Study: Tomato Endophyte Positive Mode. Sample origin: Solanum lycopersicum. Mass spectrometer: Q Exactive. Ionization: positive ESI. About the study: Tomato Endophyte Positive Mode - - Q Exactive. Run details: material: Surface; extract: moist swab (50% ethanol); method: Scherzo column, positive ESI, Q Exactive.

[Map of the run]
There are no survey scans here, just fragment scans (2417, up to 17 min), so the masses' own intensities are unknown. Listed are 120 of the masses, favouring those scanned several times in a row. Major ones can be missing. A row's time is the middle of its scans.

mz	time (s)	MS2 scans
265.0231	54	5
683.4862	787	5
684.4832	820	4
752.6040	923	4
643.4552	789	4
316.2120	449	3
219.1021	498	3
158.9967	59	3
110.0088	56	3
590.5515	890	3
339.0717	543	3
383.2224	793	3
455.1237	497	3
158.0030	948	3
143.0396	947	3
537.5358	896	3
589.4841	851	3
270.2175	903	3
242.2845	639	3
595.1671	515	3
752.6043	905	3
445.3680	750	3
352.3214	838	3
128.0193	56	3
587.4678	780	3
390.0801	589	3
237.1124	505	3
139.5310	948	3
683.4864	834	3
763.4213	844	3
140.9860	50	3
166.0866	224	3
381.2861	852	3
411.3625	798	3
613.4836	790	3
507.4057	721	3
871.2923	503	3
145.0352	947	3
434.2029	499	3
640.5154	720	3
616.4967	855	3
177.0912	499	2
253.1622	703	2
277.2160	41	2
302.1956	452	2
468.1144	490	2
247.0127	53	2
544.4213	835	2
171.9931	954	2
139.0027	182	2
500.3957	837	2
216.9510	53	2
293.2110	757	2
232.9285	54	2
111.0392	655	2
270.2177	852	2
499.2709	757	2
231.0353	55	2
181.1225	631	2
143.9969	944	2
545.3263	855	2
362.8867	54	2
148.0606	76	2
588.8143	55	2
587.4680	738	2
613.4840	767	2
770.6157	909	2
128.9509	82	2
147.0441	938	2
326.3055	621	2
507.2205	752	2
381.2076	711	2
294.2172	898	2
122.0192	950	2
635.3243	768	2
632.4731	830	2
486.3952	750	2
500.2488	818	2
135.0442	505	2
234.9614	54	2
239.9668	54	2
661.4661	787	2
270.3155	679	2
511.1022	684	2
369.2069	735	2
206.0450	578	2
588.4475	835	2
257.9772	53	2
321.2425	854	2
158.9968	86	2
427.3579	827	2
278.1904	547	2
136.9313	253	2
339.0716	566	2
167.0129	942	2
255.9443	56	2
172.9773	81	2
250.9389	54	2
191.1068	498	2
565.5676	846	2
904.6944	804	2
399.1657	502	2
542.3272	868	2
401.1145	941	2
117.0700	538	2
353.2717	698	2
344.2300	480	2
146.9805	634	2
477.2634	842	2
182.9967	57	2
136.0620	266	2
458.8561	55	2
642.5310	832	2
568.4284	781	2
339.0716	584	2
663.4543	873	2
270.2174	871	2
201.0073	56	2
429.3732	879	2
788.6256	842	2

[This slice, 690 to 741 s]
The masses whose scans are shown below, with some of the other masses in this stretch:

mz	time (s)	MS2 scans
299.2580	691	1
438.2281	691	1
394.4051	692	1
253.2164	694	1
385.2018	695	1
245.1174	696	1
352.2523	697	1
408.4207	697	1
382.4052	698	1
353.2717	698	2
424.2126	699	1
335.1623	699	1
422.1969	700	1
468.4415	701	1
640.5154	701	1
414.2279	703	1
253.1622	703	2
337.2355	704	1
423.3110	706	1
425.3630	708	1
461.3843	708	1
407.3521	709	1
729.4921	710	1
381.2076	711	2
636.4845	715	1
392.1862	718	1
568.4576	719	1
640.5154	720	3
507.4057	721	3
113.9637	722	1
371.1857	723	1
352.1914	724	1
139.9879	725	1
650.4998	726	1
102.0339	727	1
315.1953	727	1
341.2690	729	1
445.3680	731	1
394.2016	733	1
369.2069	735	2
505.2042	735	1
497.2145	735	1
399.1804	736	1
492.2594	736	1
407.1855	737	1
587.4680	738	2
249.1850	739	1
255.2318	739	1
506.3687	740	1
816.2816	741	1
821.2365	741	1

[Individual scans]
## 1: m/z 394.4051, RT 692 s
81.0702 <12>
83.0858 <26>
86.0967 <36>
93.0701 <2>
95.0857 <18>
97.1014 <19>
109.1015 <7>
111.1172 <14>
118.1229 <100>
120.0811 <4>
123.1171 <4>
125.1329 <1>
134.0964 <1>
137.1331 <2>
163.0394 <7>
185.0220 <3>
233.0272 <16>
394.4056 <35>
Best ion formula, uncertain: C26H52NO+.
Annotated peaks: m/z 394.4056 C26H52NO+ precursor; m/z 118.1229 C6H16NO+; m/z 111.1172 C8H15+; m/z 109.1015 C8H13+; m/z 97.1014 C7H13+; m/z 95.0857 C7H11+; m/z 86.0967 C5H12N+; m/z 83.0858 C6H11+; m/z 81.0702 C6H9+

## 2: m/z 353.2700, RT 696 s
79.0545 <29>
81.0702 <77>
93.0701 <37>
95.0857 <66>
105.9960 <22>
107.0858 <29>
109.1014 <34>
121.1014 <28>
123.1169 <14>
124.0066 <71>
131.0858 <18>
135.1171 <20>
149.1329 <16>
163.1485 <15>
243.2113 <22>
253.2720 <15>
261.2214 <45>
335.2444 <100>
Best ion formula, uncertain: C21H37O4+. This scan alone may not settle the call.
Annotated peaks: m/z 261.2214 C18H29O+ (C3H8O3 lost); m/z 243.2113 C18H27+; m/z 163.1485 C12H19+ (C9H18O4 lost); m/z 149.1329 C11H17+; m/z 135.1171 C10H15+; m/z 131.0858 C10H11+; m/z 123.1169 C9H15+; m/z 121.1014 C9H13+; m/z 109.1014 C8H13+; m/z 107.0858 C8H11+; m/z 95.0857 C7H11+; m/z 93.0701 C7H9+; m/z 81.0702 C6H9+; m/z 79.0545 C6H7+

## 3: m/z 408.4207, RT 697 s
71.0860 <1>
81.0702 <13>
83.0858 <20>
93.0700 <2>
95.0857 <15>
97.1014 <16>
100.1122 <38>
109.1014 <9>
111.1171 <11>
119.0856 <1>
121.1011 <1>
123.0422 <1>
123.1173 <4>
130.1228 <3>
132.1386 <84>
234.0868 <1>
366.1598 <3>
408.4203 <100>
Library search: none. Ranked ion formulas (unconfirmed): C27H54NO+, score 0.80. The first would be C27H53NO as [M+H]+. Assuming C27H54NO+: peaks explained: 132.1386 C7H18NO+, 130.1228 C7H16NO+, 123.1173 C9H15+, 111.1171 C8H15+, 109.1014 C8H13+, 100.1122 C6H14N+, 97.1014 C7H13+, 95.0857 C7H11+, 83.0858 C6H11+, 81.0702 C6H9+.

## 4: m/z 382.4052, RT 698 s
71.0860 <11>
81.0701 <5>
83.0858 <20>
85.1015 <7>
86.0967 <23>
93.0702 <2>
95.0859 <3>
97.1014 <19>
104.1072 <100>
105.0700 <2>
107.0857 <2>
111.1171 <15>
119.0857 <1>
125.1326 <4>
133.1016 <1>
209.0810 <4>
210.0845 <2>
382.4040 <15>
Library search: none. Ranked ion formulas (unconfirmed): C25H52NO+, score 0.63. The first would be C25H51NO as [M+H]+. Assuming C25H52NO+: peaks explained: 111.1171 C8H15+, 104.1072 C5H14NO+, 97.1014 C7H13+, 86.0967 C5H12N+, 85.1015 C6H13+, 83.0858 C6H11+, 81.0701 C6H9+, 71.0860 C5H11+.

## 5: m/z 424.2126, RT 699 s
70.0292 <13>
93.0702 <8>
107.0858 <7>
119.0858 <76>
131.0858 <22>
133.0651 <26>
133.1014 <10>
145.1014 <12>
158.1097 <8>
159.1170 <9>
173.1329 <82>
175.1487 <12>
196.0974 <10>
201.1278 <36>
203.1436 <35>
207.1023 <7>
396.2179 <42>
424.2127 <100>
Best ion formula, uncertain: C25H30NO5+.
Annotated peaks: m/z 424.2127 C25H30NO5+ precursor; m/z 396.2179 C24H30NO4+ (CO lost); m/z 207.1023 C12H15O3+; m/z 203.1436 C14H19O+; m/z 201.1278 C14H17O+; m/z 196.0974 C10H14NO3+; m/z 175.1487 C13H19+; m/z 173.1329 C13H17+; m/z 159.1170 C12H15+; m/z 158.1097 C12H14+•; m/z 145.1014 C11H13+; m/z 133.1014 C10H13+; m/z 133.0651 C9H9O+; m/z 131.0858 C10H11+; m/z 119.0858 C9H11+; m/z 107.0858 C8H11+; m/z 93.0702 C7H9+; m/z 70.0292 C3H4NO+

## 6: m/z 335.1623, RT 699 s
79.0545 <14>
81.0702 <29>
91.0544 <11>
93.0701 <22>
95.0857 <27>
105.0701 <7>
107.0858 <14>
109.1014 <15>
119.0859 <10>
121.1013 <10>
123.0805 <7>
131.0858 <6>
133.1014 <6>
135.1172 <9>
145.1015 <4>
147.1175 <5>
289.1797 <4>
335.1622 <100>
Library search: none. Ranked ion formulas (unconfirmed): C22H23O3+, score 0.32. Fragments with one fitting formula: 147.1175 C11H15+, 145.1015 C11H13+, 135.1172 C10H15+, 133.1014 C10H13+, 131.0858 C10H11+, 121.1013 C9H13+, 119.0859 C9H11+, 109.1014 C8H13+, 107.0858 C8H11+, 105.0701 C8H9+, 95.0857 C7H11+, 93.0701 C7H9+, 91.0544 C7H7+, 81.0702 C6H9+, 79.0545 C6H7+. Commonly read as 91.0544 (benzyl or tropylium), though other structures fit.

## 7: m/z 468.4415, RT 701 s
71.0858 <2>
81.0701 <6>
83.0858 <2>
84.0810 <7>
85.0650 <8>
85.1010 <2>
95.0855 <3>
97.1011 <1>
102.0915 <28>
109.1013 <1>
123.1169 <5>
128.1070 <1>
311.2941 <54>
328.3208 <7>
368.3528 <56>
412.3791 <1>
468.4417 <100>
Likely CCCCCCCCCCCCCCCCCC(=O)OCCN1C(C)(C)CC(O)CC1(C)C or a close isomer (C29H57NO3, [M+H]+). Class: Fatty Acyls.
Annotated peaks: m/z 468.4417 C29H58NO3+ precursor; m/z 368.3528 C23H46NO2+ (C6H12O lost); m/z 328.3208 C20H42NO2+ (C9H16O lost); m/z 311.2941 C20H39O2+ (C9H19NO lost); m/z 123.1169 C9H15+; m/z 102.0915 C5H12NO+; m/z 95.0855 C7H11+; m/z 85.0650 C5H9O+; m/z 84.0810 C5H10N+; m/z 83.0858 C6H11+; m/z 81.0701 C6H9+

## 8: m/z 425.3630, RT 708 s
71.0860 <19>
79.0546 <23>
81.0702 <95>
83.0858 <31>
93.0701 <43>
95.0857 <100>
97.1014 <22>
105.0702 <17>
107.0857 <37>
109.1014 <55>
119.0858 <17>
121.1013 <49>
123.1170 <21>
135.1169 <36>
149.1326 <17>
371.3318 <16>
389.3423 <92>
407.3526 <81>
Composition C26H49O4+; not identified further. Class: Fatty Acyls. This scan alone may not settle the call.
Annotated peaks: m/z 407.3526 C26H47O3+ (H2O lost); m/z 389.3423 C26H45O2+ (2 H2O lost); m/z 371.3318 C26H43O+ (3 H2O lost); m/z 149.1326 C11H17+; m/z 135.1169 C10H15+; m/z 123.1170 C9H15+; m/z 121.1013 C9H13+; m/z 119.0858 C9H11+; m/z 109.1014 C8H13+; m/z 107.0857 C8H11+; m/z 105.0702 C8H9+; m/z 97.1014 C7H13+; m/z 95.0857 C7H11+; m/z 93.0701 C7H9+; m/z 83.0858 C6H11+; m/z 81.0702 C6H9+; m/z 79.0546 C6H7+; m/z 71.0860 C5H11+

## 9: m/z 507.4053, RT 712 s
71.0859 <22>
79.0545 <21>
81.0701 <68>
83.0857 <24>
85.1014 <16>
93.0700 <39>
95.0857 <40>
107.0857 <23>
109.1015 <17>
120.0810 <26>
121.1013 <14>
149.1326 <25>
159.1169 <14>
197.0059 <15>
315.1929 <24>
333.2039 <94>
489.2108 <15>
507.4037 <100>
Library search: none. No formula scored well. Fragments with one fitting formula: 159.1169 C12H15+, 149.1326 C11H17+, 121.1013 C9H13+, 120.0810 C8H10N+, 109.1015 C8H13+, 107.0857 C8H11+, 95.0857 C7H11+, 93.0700 C7H9+, 85.1014 C6H13+, 83.0857 C6H11+, 81.0701 C6H9+, 79.0545 C6H7+, 71.0859 C5H11+. Commonly read as 120.0810 (phenylalanine immonium), though other structures fit.

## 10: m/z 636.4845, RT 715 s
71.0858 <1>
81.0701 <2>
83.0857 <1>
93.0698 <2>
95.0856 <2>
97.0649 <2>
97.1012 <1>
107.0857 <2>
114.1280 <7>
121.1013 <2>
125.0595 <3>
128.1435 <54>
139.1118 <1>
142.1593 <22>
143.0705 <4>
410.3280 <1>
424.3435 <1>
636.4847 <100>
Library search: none. Ranked ion formulas (unconfirmed): C37H66NO7+, score 0.75. Assuming C37H66NO7+: assigned ions: 143.0705 C7H11O3+, 142.1593 C9H20N+, 128.1435 C8H18N+, 125.0595 C7H9O2+, 114.1280 C7H16N+, 97.0649 C6H9O+, 81.0701 C6H9+.

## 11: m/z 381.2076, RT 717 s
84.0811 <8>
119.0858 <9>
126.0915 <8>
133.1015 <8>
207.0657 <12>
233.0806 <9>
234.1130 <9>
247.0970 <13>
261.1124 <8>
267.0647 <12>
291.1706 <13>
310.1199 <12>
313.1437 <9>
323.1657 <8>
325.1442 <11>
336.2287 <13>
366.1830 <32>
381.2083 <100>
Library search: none. No formula scored well. Losses from the precursor: C4H8 to 325.1442. Fragments with one fitting formula: 133.1015 C10H13+, 119.0858 C9H11+, 84.0811 C5H10N+. Commonly read as 84.0811 (lysine or pipecolate immonium), though other structures fit.

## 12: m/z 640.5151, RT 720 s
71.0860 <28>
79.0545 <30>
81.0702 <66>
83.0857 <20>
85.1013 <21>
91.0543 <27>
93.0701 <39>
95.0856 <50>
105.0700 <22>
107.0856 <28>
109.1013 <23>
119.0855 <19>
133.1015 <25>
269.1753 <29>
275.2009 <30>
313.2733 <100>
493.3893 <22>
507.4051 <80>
Ion C37H70NO7+, likely [M+NH4]+ of C37H66O7; structure open.
Annotated peaks: m/z 507.4051 C31H55O5+ (C6H15NO2 lost); m/z 493.3893 C30H53O5+ (C7H17NO2 lost); m/z 313.2733 C19H37O3+; m/z 275.2009 C18H27O2+; m/z 269.1753 C15H25O4+; m/z 133.1015 C10H13+; m/z 119.0855 C9H11+; m/z 109.1013 C8H13+; m/z 107.0856 C8H11+; m/z 105.0700 C8H9+; m/z 95.0856 C7H11+; m/z 93.0701 C7H9+; m/z 91.0543 C7H7+; m/z 85.1013 C6H13+; m/z 83.0857 C6H11+; m/z 81.0702 C6H9+; m/z 79.0545 C6H7+; m/z 71.0860 C5H11+

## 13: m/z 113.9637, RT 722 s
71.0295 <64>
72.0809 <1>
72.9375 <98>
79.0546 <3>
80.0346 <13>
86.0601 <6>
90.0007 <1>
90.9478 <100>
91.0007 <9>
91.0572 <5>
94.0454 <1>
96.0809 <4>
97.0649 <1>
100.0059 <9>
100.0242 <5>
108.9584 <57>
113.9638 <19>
Probably not a sample metabolite as such: iron adduct ion, FeC2H4NO+.

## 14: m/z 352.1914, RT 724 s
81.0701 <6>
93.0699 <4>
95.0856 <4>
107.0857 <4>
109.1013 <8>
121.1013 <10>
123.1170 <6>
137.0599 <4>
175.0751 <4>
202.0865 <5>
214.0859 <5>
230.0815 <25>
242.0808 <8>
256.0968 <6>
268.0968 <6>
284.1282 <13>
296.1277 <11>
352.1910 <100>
Reads as metal adduct ion.

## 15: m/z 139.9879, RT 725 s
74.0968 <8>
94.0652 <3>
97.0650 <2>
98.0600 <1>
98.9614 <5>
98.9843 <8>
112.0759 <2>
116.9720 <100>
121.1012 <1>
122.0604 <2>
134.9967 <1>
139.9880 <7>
Reads as inorganic or metal-containing ion.

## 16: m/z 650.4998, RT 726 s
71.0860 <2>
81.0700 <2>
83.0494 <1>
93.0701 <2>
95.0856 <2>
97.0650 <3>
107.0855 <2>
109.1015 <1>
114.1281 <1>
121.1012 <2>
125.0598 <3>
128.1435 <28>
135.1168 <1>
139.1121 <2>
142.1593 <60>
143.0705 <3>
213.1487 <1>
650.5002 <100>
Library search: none. Ranked ion formulas (unconfirmed): C38H68NO7+, score 0.81. Assuming C38H68NO7+: assigned product ions: 143.0705 C7H11O3+, 142.1593 C9H20N+, 128.1435 C8H18N+, 125.0598 C7H9O2+, 121.1012 C9H13+, 97.0650 C6H9O+.

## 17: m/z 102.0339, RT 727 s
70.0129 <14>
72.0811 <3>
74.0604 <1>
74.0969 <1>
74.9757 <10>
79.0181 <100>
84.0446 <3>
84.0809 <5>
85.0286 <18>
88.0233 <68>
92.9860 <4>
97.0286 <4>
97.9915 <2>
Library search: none. No formula scored well.

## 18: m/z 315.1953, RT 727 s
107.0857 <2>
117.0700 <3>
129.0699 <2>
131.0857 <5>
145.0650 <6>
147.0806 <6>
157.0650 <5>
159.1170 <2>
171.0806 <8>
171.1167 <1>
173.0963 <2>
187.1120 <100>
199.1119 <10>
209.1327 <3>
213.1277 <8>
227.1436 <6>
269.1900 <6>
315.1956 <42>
[M+H]+ of 1,4a-dimethyl-9-oxo-7-propan-2-yl-3,4,10,10a-tetrahydro-2H-phenanthrene-1-carboxylic acid (C20H26O3); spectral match. CC(C)c1ccc2c(c1)C(=O)CC1C(C)(C(=O)O)CCCC21C No standard was run, so an isomer is possible. Belongs to Lipids and lipid-like molecules > Prenol lipids.
Annotated peaks: m/z 315.1956 C20H27O3+ precursor; m/z 269.1900 C19H25O+ (CH2O2 lost); m/z 227.1436 C16H19O+ (C4H8O2 lost); m/z 213.1277 C15H17O+ (C5H10O2 lost); m/z 209.1327 C16H17+ (C4H10O3 lost); m/z 199.1119 C14H15O+ (C6H12O2 lost); m/z 187.1120 C13H15O+ (C7H12O2 lost); m/z 173.0963 C12H13O+ (C8H14O2 lost); m/z 171.1167 C13H15+ (C7H12O3 lost); m/z 171.0806 C12H11O+ (C8H16O2 lost); m/z 159.1170 C12H15+ (C8H12O3 lost); m/z 157.0650 C11H9O+ (C9H18O2 lost); m/z 147.0806 C10H11O+ (C10H16O2 lost); m/z 145.0650 C10H9O+ (C10H18O2 lost); m/z 131.0857 C10H11+ (C10H16O3 lost); m/z 129.0699 C10H9+ (C10H18O3 lost); m/z 117.0700 C9H9+ (C11H18O3 lost); m/z 107.0857 C8H11+

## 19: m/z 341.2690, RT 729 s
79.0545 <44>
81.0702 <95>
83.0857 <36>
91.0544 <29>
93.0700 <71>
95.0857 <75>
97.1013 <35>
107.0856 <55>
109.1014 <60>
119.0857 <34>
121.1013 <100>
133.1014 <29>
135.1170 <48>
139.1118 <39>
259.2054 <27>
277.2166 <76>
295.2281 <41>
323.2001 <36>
A weak lead: FA 18:2;O2 ethyl ester, C20H36O4, [M+H]+.
Annotated peaks: m/z 295.2281 C18H31O3+ (C2H6O lost); m/z 277.2166 C18H29O2+; m/z 259.2054 C18H27O+; m/z 139.1118 C9H15O+; m/z 135.1170 C10H15+; m/z 133.1014 C10H13+; m/z 121.1013 C9H13+; m/z 119.0857 C9H11+; m/z 109.1014 C8H13+; m/z 107.0856 C8H11+; m/z 97.1013 C7H13+; m/z 95.0857 C7H11+; m/z 93.0700 C7H9+; m/z 91.0544 C7H7+; m/z 83.0857 C6H11+; m/z 81.0702 C6H9+; m/z 79.0545 C6H7+

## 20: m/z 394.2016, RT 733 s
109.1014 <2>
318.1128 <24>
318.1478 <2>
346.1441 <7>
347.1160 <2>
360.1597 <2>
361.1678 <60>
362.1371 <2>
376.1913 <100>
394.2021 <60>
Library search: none. Ranked ion formulas (unconfirmed): C16H32N3O6S+, score 0.11. Losses from the precursor: H2O to 376.1913.

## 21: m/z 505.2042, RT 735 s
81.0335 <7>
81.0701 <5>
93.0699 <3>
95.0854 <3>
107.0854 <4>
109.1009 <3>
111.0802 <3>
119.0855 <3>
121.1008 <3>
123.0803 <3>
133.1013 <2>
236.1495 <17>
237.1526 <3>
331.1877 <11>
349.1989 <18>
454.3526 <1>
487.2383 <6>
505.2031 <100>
Best ion formula, uncertain: C24H34NaO10+.
Annotated peaks: m/z 505.2031 C24H34NaO10+ precursor; m/z 349.1989 C18H30NaO5+ (C6H4O5 lost); m/z 331.1877 C18H28NaO4+ (C6H6O6 lost); m/z 133.1013 C10H13+; m/z 123.0803 C8H11O+; m/z 121.1008 C9H13+; m/z 119.0855 C9H11+; m/z 111.0802 C7H11O+; m/z 109.1009 C8H13+; m/z 107.0854 C8H11+; m/z 95.0854 C7H11+; m/z 93.0699 C7H9+; m/z 81.0701 C6H9+; m/z 81.0335 C5H5O+

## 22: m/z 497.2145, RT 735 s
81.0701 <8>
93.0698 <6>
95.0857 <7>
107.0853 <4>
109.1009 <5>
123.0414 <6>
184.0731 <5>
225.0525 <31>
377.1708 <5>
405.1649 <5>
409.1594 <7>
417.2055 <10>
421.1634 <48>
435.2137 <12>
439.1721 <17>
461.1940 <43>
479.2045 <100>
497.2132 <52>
Best ion formula, uncertain: C26H34NaO8+.
Annotated peaks: m/z 497.2132 C26H34NaO8+ precursor; m/z 479.2045 C26H32NaO7+ (H2O lost); m/z 439.1721 C23H28NaO7+ (C3H6O lost); m/z 435.2137 C25H32NaO5+ (CH2O3 lost); m/z 417.2055 C25H30NaO4+ (CH4O4 lost); m/z 377.1708 C22H26NaO4+ (C4H8O4 lost); m/z 225.0525 C12H10NaO3+; m/z 123.0414 C5H8NaO2+; m/z 109.1009 C8H13+; m/z 107.0853 C8H11+; m/z 95.0857 C7H11+; m/z 93.0698 C7H9+; m/z 81.0701 C6H9+

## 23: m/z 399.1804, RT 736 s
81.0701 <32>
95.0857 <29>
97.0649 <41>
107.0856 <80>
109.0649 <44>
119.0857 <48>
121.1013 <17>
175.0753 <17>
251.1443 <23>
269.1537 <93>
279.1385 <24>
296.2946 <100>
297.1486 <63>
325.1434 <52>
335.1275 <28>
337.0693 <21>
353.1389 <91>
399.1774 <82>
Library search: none. No formula scored well. Losses from the precursor: C2H6O to 353.1389. Fragments with one fitting formula: 121.1013 C9H13+, 119.0857 C9H11+, 107.0856 C8H11+, 95.0857 C7H11+, 81.0701 C6H9+.

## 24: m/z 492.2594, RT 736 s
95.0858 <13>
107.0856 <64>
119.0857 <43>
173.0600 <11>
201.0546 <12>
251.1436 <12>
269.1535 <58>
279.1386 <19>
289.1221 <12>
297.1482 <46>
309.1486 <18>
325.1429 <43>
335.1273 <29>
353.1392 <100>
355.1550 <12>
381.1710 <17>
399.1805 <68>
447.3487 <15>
Best ion formula, uncertain: C26H38NO8+.
Annotated peaks: m/z 399.1805 C23H27O6+; m/z 381.1710 C23H25O5+; m/z 297.1482 C19H21O3+ (C7H17NO5 lost); m/z 269.1535 C18H21O2+; m/z 251.1436 C18H19O+; m/z 201.0546 C12H9O3+; m/z 173.0600 C11H9O2+; m/z 119.0857 C9H11+; m/z 107.0856 C8H11+; m/z 95.0858 C7H11+

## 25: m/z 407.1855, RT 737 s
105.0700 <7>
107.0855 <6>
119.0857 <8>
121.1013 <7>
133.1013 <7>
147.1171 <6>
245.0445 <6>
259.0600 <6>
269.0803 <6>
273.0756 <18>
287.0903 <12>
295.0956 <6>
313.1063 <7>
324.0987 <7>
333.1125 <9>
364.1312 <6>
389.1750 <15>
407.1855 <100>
Composition C25H27O5+; not identified further.
Annotated peaks: m/z 407.1855 C25H27O5+ precursor; m/z 389.1750 C25H25O4+ (H2O lost); m/z 364.1312 C22H20O5+•; m/z 333.1125 C21H17O4+ (C4H10O lost); m/z 324.0987 C19H16O5+•; m/z 313.1063 C18H17O5+ (C7H10 lost); m/z 295.0956 C18H15O4+ (C7H12O lost); m/z 287.0903 C16H15O5+ (C9H12 lost); m/z 273.0756 C15H13O5+ (C10H14 lost); m/z 269.0803 C16H13O4+ (C9H14O lost); m/z 259.0600 C14H11O5+ (C11H16 lost); m/z 245.0445 C13H9O5+ (C12H18 lost); m/z 147.1171 C11H15+; m/z 133.1013 C10H13+; m/z 121.1013 C9H13+; m/z 119.0857 C9H11+; m/z 107.0855 C8H11+; m/z 105.0700 C8H9+

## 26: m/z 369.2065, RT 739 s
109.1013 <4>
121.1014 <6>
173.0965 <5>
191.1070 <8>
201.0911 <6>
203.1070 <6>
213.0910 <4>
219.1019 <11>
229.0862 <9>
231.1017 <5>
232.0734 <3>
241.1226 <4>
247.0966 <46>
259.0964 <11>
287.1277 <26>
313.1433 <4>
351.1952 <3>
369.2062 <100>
Best ion formula, uncertain: C23H29O4+.
Annotated peaks: m/z 369.2062 C23H29O4+ precursor; m/z 351.1952 C23H27O3+ (H2O lost); m/z 313.1433 C19H21O4+ (C4H8 lost); m/z 287.1277 C17H19O4+ (C6H10 lost); m/z 259.0964 C15H15O4+ (C8H14 lost); m/z 247.0966 C14H15O4+ (C9H14 lost); m/z 241.1226 C16H17O2+ (C7H12O2 lost); m/z 231.1017 C14H15O3+ (C9H14O lost); m/z 229.0862 C14H13O3+ (C9H16O lost); m/z 219.1019 C13H15O3+ (C10H14O lost); m/z 213.0910 C14H13O2+ (C9H16O2 lost); m/z 203.1070 C13H15O2+ (C10H14O2 lost); m/z 201.0911 C13H13O2+ (C10H16O2 lost); m/z 191.1070 C12H15O2+ (C11H14O2 lost); m/z 173.0965 C12H13O+ (C11H16O3 lost); m/z 121.1014 C9H13+; m/z 109.1013 C8H13+

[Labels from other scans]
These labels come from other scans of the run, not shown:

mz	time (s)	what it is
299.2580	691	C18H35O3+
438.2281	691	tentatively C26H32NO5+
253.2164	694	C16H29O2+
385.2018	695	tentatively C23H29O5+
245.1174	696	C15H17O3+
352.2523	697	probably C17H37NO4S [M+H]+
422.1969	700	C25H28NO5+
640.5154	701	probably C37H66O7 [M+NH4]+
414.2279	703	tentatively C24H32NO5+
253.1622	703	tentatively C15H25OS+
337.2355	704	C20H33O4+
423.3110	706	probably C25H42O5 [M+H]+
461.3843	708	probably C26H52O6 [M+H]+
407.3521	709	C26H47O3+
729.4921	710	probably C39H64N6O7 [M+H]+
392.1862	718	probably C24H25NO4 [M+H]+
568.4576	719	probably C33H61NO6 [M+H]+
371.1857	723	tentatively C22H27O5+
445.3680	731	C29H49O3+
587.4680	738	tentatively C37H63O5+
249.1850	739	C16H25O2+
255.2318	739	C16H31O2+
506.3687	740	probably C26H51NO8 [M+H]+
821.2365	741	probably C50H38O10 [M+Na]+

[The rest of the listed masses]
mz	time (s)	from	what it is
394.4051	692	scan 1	tentatively C26H52NO+
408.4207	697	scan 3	unassigned
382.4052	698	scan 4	unassigned
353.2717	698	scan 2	tentatively C21H37O4+
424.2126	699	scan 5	tentatively C25H30NO5+
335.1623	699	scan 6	unassigned
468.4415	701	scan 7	likely CCCCCCCCCCCCCCCCCC(=O)OCCN1C(C)(C)CC(O)CC1(C)C or an isomer, C29H57NO3 [M+H]+, usually a lab contaminant
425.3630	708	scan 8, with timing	probably [M+H-2H2O]+ of the molecule that gives 461.3843 (C26H52O6)
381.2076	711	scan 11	unassigned
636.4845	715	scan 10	unassigned
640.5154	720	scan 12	probably C37H66O7 [M+NH4]+
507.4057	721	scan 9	unassigned
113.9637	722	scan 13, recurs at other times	probably an iron adduct ion (perhaps background, or a peak's tail)
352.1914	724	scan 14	probably a metal adduct ion
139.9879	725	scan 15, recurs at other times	probably an inorganic or metal-containing ion (perhaps background, or a peak's tail)
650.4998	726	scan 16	unassigned
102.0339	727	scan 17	unassigned
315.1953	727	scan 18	putatively 1,4a-dimethyl-9-oxo-7-propan-2-yl-3,4,10,10a-tetrahydro-2H-phenanthrene-1-carboxylic acid, C20H26O3 [M+H]+
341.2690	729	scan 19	tentatively FA 18:2;O2 ethyl ester, C20H36O4 [M+H]+
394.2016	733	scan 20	unassigned
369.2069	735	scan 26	tentatively C23H29O4+
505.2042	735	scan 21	tentatively C24H34NaO10+
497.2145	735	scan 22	tentatively C26H34NaO8+
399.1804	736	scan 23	unassigned
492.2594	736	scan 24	tentatively C26H38NO8+
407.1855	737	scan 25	C25H27O5+
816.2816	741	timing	probably [M+NH4]+ of the molecule that gives 821.2365 (C50H38O10)

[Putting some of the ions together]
- At 708 s, 2 masses probably come from one molecule, C26H52O6: 461.3843 [M+H]+ and 425.3630 [M+H-2H2O]+.
- At 741 s, 2 masses probably come from one molecule, C50H38O10: 821.2365 [M+Na]+ and 816.2816 [M+NH4]+.